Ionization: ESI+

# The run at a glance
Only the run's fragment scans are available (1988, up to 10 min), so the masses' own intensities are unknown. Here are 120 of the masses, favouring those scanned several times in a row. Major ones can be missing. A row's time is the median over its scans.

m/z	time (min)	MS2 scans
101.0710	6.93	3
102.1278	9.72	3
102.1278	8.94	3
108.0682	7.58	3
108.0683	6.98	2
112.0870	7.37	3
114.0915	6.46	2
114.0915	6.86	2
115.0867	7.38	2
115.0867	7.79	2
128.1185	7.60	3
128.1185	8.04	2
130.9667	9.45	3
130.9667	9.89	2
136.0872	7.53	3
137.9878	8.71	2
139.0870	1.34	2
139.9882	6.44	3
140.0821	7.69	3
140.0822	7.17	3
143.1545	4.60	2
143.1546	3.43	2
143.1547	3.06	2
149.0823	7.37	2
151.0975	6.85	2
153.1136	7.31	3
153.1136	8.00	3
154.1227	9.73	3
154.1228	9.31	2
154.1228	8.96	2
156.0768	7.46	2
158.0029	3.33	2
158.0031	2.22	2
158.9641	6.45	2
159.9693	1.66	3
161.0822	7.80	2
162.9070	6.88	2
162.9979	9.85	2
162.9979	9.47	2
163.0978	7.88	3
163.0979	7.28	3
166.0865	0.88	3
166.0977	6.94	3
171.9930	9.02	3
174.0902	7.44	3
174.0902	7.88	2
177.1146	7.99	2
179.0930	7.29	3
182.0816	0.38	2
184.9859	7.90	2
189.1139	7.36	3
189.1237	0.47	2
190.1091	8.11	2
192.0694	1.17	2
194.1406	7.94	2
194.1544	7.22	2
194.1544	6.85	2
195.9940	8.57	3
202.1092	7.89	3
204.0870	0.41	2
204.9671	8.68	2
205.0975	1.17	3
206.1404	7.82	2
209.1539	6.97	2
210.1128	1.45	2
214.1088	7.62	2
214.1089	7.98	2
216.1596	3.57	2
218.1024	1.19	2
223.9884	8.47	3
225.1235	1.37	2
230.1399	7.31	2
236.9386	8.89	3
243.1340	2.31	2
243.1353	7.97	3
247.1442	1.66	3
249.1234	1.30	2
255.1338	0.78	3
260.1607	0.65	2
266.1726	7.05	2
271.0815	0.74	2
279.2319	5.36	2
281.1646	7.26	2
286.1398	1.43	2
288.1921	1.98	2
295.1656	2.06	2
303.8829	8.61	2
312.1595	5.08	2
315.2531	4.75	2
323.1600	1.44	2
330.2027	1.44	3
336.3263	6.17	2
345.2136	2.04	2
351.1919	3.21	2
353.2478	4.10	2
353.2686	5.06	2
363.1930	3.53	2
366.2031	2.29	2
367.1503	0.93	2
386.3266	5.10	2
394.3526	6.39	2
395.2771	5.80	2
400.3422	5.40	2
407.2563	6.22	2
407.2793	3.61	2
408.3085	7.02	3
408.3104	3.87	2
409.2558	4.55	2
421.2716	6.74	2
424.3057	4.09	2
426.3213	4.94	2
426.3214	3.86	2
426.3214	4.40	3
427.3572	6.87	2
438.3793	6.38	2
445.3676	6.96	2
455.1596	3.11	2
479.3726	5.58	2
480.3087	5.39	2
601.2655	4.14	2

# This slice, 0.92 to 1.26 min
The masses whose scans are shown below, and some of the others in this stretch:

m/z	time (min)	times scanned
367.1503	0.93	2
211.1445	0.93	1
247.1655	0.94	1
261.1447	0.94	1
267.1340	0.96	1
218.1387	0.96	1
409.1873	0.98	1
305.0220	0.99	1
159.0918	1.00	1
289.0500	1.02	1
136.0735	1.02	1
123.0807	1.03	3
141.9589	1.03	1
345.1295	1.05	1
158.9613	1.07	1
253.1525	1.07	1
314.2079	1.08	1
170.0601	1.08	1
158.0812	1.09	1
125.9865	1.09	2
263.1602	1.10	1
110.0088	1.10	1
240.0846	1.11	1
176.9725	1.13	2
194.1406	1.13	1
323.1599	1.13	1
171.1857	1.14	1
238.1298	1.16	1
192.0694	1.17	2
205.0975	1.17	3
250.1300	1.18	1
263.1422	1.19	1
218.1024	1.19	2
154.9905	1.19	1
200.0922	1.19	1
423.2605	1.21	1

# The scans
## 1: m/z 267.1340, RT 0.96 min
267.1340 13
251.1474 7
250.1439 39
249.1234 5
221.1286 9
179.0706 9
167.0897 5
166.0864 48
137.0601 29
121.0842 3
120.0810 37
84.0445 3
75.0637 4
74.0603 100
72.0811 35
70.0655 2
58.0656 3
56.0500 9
[M+H]+ of C13H18N2O4; probably H-Thr-Phe-OH, CC(O)C(N)C(=O)NC(Cc1ccccc1)C(=O)O or a near isomer. Likely class: Carboxylic acids and derivatives.
Peak formulas, by exact mass:
m/z 267.1340 precursor
m/z 249.1234 C13H17N2O3+ (loss of H2O)
m/z 221.1286 C12H17N2O2+ (loss of CH2O2)
m/z 179.0706 C10H11O3+ (loss of C3H8N2O)
m/z 166.0864 C9H12NO2+ (loss of C4H7NO2)
m/z 137.0601 C8H9O2+ (loss of C5H10N2O2)
m/z 120.0810 C8H10N+ (loss of C5H9NO4)
m/z 74.0603 C3H8NO+ (loss of C10H11NO3)
m/z 72.0811 C4H10N+ (loss of C9H9NO4)
m/z 56.0500 C3H6N+

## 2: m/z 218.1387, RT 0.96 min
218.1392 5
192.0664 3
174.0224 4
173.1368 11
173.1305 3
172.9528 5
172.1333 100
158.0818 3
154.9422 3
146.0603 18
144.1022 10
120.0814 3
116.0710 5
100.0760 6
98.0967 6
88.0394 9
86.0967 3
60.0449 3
Composition C10H20NO4+; not identified further. Likely class: Carboxylic acids and derivatives.
Peak formulas, by exact mass:
m/z 218.1392 precursor
m/z 172.1333 C9H18NO2+ (loss of CH2O2)
m/z 144.1022 C7H14NO2+ (loss of C3H6O2)
m/z 116.0710 C5H10NO2+ (loss of C5H10O2)
m/z 100.0760 C5H10NO+ (loss of C5H10O3)
m/z 98.0967 C6H12N+ (loss of C4H8O4)
m/z 88.0394 C3H6NO2+ (loss of C7H14O2)

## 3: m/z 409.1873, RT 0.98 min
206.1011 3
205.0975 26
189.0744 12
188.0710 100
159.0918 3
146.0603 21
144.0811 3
Composition C22H25N4O4+; not identified further. Likely class: Indoles and derivatives.
Peak formulas, by exact mass:
m/z 205.0975 C11H13N2O2+
m/z 188.0710 C11H10NO2+
m/z 146.0603 C9H8NO+

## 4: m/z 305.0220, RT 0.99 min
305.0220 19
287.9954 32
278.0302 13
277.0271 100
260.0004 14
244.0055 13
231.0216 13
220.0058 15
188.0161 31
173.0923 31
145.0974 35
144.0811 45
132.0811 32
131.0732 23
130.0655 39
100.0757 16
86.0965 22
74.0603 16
Reads as iron adduct ion (FeC12H13N2O4+).

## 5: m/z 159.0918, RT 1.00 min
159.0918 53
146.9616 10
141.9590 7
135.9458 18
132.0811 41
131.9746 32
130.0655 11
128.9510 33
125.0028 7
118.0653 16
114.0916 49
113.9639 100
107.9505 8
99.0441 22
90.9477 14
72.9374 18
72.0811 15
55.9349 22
Best ion formula, uncertain: C10H11N2+. Much of the strong signal is not assigned to this ion.

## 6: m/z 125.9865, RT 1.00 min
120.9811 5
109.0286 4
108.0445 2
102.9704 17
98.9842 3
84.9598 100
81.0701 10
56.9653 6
Reads as calcium adduct ion (CaC3H4NO2+).

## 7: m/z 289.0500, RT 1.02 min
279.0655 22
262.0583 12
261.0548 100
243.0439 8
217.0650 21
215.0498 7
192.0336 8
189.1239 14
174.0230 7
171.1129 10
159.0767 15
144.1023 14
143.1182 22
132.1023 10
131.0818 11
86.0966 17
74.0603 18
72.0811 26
Mass differences fit CO to 261.0548. Fragments with one fitting formula: 159.0767 C6H11N2O3+, 131.0818 C5H11N2O2+, 86.0966 C5H12N+, 74.0603 C3H8NO+, 72.0811 C4H10N+.

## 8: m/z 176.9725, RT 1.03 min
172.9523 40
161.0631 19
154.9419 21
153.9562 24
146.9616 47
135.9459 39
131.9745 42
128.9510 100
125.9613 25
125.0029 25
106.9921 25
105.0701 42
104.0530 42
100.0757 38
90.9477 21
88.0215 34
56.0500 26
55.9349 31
Reads as iron adduct ion (FeC3H7NO4+). A better scan would help confirm this.

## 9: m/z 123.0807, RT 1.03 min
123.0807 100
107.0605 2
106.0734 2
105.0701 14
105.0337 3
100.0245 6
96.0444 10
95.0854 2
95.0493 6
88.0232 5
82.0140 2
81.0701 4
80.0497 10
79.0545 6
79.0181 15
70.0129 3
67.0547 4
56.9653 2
Composition C8H11O+; not identified further. May be an in-source fragment.

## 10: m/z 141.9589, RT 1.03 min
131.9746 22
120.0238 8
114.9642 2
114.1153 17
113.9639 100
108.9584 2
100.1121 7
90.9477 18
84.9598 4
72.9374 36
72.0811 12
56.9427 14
Likely inorganic or metal-containing ion.

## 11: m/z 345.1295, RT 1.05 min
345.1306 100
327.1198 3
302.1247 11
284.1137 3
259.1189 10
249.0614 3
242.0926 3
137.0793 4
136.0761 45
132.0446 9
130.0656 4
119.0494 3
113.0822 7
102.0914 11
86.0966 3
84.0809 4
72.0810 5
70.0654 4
Ion C14H21N2O8+; neutral C14H20N2O8, RDBE 6; structure open.
Peak formulas, by exact mass:
m/z 345.1306 precursor
m/z 327.1198 C14H19N2O7+ (loss of H2O)
m/z 302.1247 C13H20NO7+ (loss of HNCO)
m/z 284.1137 C13H18NO6+ (loss of CH3NO2)
m/z 259.1189 C12H19O6+ (loss of C2H2N2O2)
m/z 249.0614 C9H13O8+ (loss of C5H8N2)
m/z 136.0761 C8H10NO+
m/z 132.0446 C8H6NO+
m/z 130.0656 C9H8N+
m/z 119.0494 C8H7O+
m/z 102.0914 C5H12NO+
m/z 86.0966 C5H12N+
m/z 84.0809 C5H10N+
m/z 72.0810 C4H10N+
m/z 70.0654 C4H8N+

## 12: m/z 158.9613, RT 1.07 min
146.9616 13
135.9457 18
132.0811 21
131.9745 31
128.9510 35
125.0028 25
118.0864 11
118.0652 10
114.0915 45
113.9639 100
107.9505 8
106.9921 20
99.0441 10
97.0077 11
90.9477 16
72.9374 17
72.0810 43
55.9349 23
Likely salt cluster ion.

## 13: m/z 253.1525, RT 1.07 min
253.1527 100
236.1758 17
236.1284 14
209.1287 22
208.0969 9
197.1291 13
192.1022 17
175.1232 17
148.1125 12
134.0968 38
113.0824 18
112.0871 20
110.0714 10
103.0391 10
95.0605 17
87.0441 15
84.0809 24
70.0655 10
Likely formula C11H22N2O3 ([M+Na]+, ion C11H22N2NaO3+). Likely class: Carboxylic acids and derivatives. A better scan would help confirm this.
Possible structures for C11H22N2O3 [M+Na]+ (probability):
ValylIsoleucine, CCC(C)C(NC(=O)C(N)C(C)C)C(=O)O (0.04)
Valylleucine, CC(C)CC(NC(=O)C(N)C(C)C)C(=O)O (0.04)
H-Ile-Val-OH, CCC(C)C(N)C(=O)NC(C(=O)O)C(C)C (0.03)
Leucylvaline, CC(C)CC(N)C(=O)NC(C(=O)O)C(C)C (0.03)
other (0.86)
Peak formulas, by exact mass:
m/z 253.1527 precursor
m/z 197.1291 C10H17N2O2+
m/z 175.1232 C11H15N2+
m/z 148.1125 C10H14N+
m/z 134.0968 C9H12N+
m/z 103.0391 C4H7O3+ (loss of C7H15N2Na)
m/z 95.0605 C5H7N2+
m/z 87.0441 C4H7O2+ (loss of C7H15N2NaO)
m/z 84.0809 C5H10N+ (loss of C6H12NNaO3)
m/z 70.0655 C4H8N+ (loss of C7H14NNaO3)

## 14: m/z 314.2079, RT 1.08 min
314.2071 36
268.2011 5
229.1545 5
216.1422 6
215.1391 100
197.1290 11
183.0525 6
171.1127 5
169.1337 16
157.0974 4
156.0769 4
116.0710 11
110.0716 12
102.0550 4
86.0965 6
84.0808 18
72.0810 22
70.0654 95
Likely formula C15H27N3O4 ([M+H]+, ion C15H28N3O4+).
Possible structures for C15H27N3O4 [M+H]+ (probability):
Val-Pro-Val, CC(C)C(N)C(=O)N1CCCC1C(=O)NC(C(=O)O)C(C)C (0.22)
Pro-Val-Val, CC(C)C(NC(=O)C(NC(=O)C1CCCN1)C(C)C)C(=O)O (0.08)
Val-Val-Pro, CC(C)C(N)C(=O)NC(C(=O)N1CCCC1C(=O)O)C(C)C (0.06)
other (0.64)
Peak formulas, by exact mass:
m/z 314.2071 precursor
m/z 229.1545 C11H21N2O3+ (loss of C4H7NO)
m/z 215.1391 C10H19N2O3+ (loss of C5H9NO)
m/z 197.1290 C10H17N2O2+ (loss of C5H11NO2)
m/z 171.1127 C8H15N2O2+ (loss of C7H13NO2)
m/z 169.1337 C9H17N2O+ (loss of C6H11NO3)
m/z 157.0974 C7H13N2O2+ (loss of C8H15NO2)
m/z 156.0769 C6H10N3O2+ (loss of C9H18O2)
m/z 116.0710 C5H10NO2+ (loss of C10H18N2O2)
m/z 110.0716 C5H8N3+
m/z 102.0550 C4H8NO2+
m/z 86.0965 C5H12N+
m/z 84.0808 C5H10N+
m/z 72.0810 C4H10N+
m/z 70.0654 C4H8N+

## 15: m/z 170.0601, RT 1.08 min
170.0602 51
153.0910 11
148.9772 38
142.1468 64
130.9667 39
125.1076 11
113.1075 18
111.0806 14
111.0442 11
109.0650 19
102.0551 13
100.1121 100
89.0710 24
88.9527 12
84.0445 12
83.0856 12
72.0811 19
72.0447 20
Best ion formula, uncertain: C11H8NO+. Another ion of the same compound would help confirm this. Much of the strong signal is not assigned to this ion.

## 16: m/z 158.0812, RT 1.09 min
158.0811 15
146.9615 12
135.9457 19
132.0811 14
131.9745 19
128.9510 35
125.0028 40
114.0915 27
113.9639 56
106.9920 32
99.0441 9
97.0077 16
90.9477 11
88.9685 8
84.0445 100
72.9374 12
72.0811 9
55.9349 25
Best ion formula, uncertain: C7H12NO3+. May be an in-source fragment. Much of the strong signal is not assigned to this ion.

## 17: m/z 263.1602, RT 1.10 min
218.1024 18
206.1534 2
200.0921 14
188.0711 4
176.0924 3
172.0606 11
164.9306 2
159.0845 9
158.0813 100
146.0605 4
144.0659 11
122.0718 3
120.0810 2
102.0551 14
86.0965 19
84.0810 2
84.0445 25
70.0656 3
Likely formula C11H19NO5 ([M+NH4]+, ion C11H23N2O5+). Likely class: Carboxylic acids and derivatives.
Peak formulas, by exact mass:
m/z 218.1024 C9H16NO5+ (loss of C2H7N)
m/z 200.0921 C9H14NO4+
m/z 158.0813 C7H12NO3+ (loss of C4H11NO2)
m/z 144.0659 C6H10NO3+ (loss of C5H13NO2)
m/z 102.0551 C4H8NO2+ (loss of C7H15NO3)
m/z 86.0965 C5H12N+ (loss of C6H11NO5)
m/z 84.0445 C4H6NO+ (loss of C7H17NO4)

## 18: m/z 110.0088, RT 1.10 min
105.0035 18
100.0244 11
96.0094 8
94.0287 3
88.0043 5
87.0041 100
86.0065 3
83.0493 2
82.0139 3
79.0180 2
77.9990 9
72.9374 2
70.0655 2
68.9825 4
Reads as magnesium adduct ion (MgC3H4NO2+).

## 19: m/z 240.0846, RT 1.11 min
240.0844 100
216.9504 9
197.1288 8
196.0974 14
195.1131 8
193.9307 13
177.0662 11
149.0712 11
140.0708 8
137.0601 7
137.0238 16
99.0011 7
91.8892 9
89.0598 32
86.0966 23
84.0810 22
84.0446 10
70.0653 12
Likely formula C9H15NO5 ([M+Na]+, ion C9H15NNaO5+). Another ion of the same compound would help confirm this.
Peak formulas, by exact mass:
m/z 240.0844 precursor
m/z 140.0708 C7H10NO2+ (loss of C2H5NaO3)
m/z 137.0601 C8H9O2+
m/z 137.0238 C7H5O3+
m/z 89.0598 C4H9O2+ (loss of C5H6NNaO3)
m/z 86.0966 C5H12N+ (loss of C4H3NaO5)
m/z 84.0810 C5H10N+ (loss of C4H5NaO5)
m/z 84.0446 C4H6NO+ (loss of C5H9NaO4)
m/z 70.0653 C4H8N+ (loss of C5H7NaO5)

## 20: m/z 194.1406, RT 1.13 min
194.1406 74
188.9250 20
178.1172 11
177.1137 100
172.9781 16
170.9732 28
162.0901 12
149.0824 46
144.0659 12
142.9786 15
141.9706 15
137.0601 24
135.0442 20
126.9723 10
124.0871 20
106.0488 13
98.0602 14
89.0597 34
Mass differences fit NH3 to 177.1137, C2H7N to 149.0824. Fragments with one fitting formula: 149.0824 C7H9N4+, 124.0871 C6H10N3+, 89.0597 C4H9O2+.

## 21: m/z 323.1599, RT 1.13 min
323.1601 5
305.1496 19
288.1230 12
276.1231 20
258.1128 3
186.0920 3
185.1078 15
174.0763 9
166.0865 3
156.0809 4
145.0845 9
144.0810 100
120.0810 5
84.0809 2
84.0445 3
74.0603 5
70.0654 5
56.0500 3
Likely formula C16H22N2O5 ([M+H]+, ion C16H23N2O5+).
Peak formulas, by exact mass:
m/z 323.1601 precursor
m/z 305.1496 C16H21N2O4+ (loss of H2O)
m/z 288.1230 C16H18NO4+ (loss of H2O + NH3)
m/z 276.1231 C15H18NO4+ (loss of CH5NO)
m/z 185.1078 C12H13N2+ (loss of C4H10O5)
m/z 174.0763 C7H12NO4+ (loss of C9H11NO)
m/z 156.0809 C11H10N+ (loss of C5H13NO5)
m/z 144.0810 C10H10N+ (loss of C6H13NO5)
m/z 120.0810 C8H10N+
m/z 74.0603 C3H8NO+
m/z 70.0654 C4H8N+

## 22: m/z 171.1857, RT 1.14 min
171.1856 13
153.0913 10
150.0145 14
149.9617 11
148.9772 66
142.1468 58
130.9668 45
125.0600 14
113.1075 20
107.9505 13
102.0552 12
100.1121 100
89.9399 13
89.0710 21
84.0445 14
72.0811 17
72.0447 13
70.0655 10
Composition C10H23N2+; not identified further. A better scan would help confirm this. Much of the strong signal is not assigned to this ion.

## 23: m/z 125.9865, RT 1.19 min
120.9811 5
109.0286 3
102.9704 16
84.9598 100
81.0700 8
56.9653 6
Reads as calcium adduct ion (CaC3H4NO2+).

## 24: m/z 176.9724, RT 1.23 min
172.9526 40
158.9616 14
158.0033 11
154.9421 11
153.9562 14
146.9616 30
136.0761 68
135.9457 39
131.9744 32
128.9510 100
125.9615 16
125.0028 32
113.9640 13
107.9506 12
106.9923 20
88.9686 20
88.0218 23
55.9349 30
Likely inorganic or metal-containing ion.

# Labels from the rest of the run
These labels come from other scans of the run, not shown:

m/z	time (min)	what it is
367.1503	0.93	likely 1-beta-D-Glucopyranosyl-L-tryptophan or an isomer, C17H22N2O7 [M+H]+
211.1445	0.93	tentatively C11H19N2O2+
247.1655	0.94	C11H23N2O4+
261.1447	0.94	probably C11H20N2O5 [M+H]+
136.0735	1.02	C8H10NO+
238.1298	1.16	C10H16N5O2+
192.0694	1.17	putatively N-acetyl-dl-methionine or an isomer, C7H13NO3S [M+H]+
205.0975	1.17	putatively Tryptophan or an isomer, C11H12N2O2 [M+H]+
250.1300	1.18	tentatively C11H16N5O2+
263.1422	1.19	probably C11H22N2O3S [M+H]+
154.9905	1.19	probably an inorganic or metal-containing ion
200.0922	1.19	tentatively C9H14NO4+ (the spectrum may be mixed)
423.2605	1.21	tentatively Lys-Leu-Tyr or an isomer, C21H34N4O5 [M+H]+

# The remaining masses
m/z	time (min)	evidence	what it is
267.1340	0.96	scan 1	likely H-Thr-Phe-OH or an isomer, C13H18N2O4 [M+H]+
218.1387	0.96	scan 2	C10H20NO4+
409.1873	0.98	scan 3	C22H25N4O4+
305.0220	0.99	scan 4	probably an iron adduct ion
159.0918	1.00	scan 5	tentatively C10H11N2+ (the spectrum may be mixed)
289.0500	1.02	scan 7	unknown
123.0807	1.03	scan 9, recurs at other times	probably C8H11O+ (perhaps background, or a peak's tail)
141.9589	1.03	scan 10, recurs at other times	probably an inorganic or metal-containing ion (perhaps background, or a peak's tail)
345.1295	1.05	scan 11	C14H21N2O8+
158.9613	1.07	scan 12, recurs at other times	probably a salt cluster ion (perhaps background, or a peak's tail)
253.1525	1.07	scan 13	probably C11H22N2O3 [M+Na]+
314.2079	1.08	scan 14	probably C15H27N3O4 [M+H]+
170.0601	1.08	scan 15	tentatively C11H8NO+ (the spectrum may be mixed)
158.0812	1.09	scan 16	tentatively C7H12NO3+ (the spectrum may be mixed)
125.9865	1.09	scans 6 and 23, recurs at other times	probably a calcium adduct ion (perhaps background, or a peak's tail)
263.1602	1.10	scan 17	probably C11H19NO5 [M+NH4]+
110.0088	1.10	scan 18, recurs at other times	probably a magnesium adduct ion (perhaps background, or a peak's tail)
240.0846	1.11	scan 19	probably C9H15NO5 [M+Na]+
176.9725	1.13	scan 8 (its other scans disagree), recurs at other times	probably an iron adduct ion (perhaps background, or a peak's tail)
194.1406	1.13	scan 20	unknown
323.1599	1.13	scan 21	probably C16H22N2O5 [M+H]+
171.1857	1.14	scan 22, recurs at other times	probably C10H23N2+ (the spectrum may be mixed) (perhaps background, or a peak's tail)
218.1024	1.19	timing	probably [M+H]+ of the molecule that gives 240.0846 (C9H15NO5)

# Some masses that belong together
- At 1.11 min, 2 masses probably come from one molecule, C9H15NO5: 240.0846 [M+Na]+ and 218.1024 [M+H]+.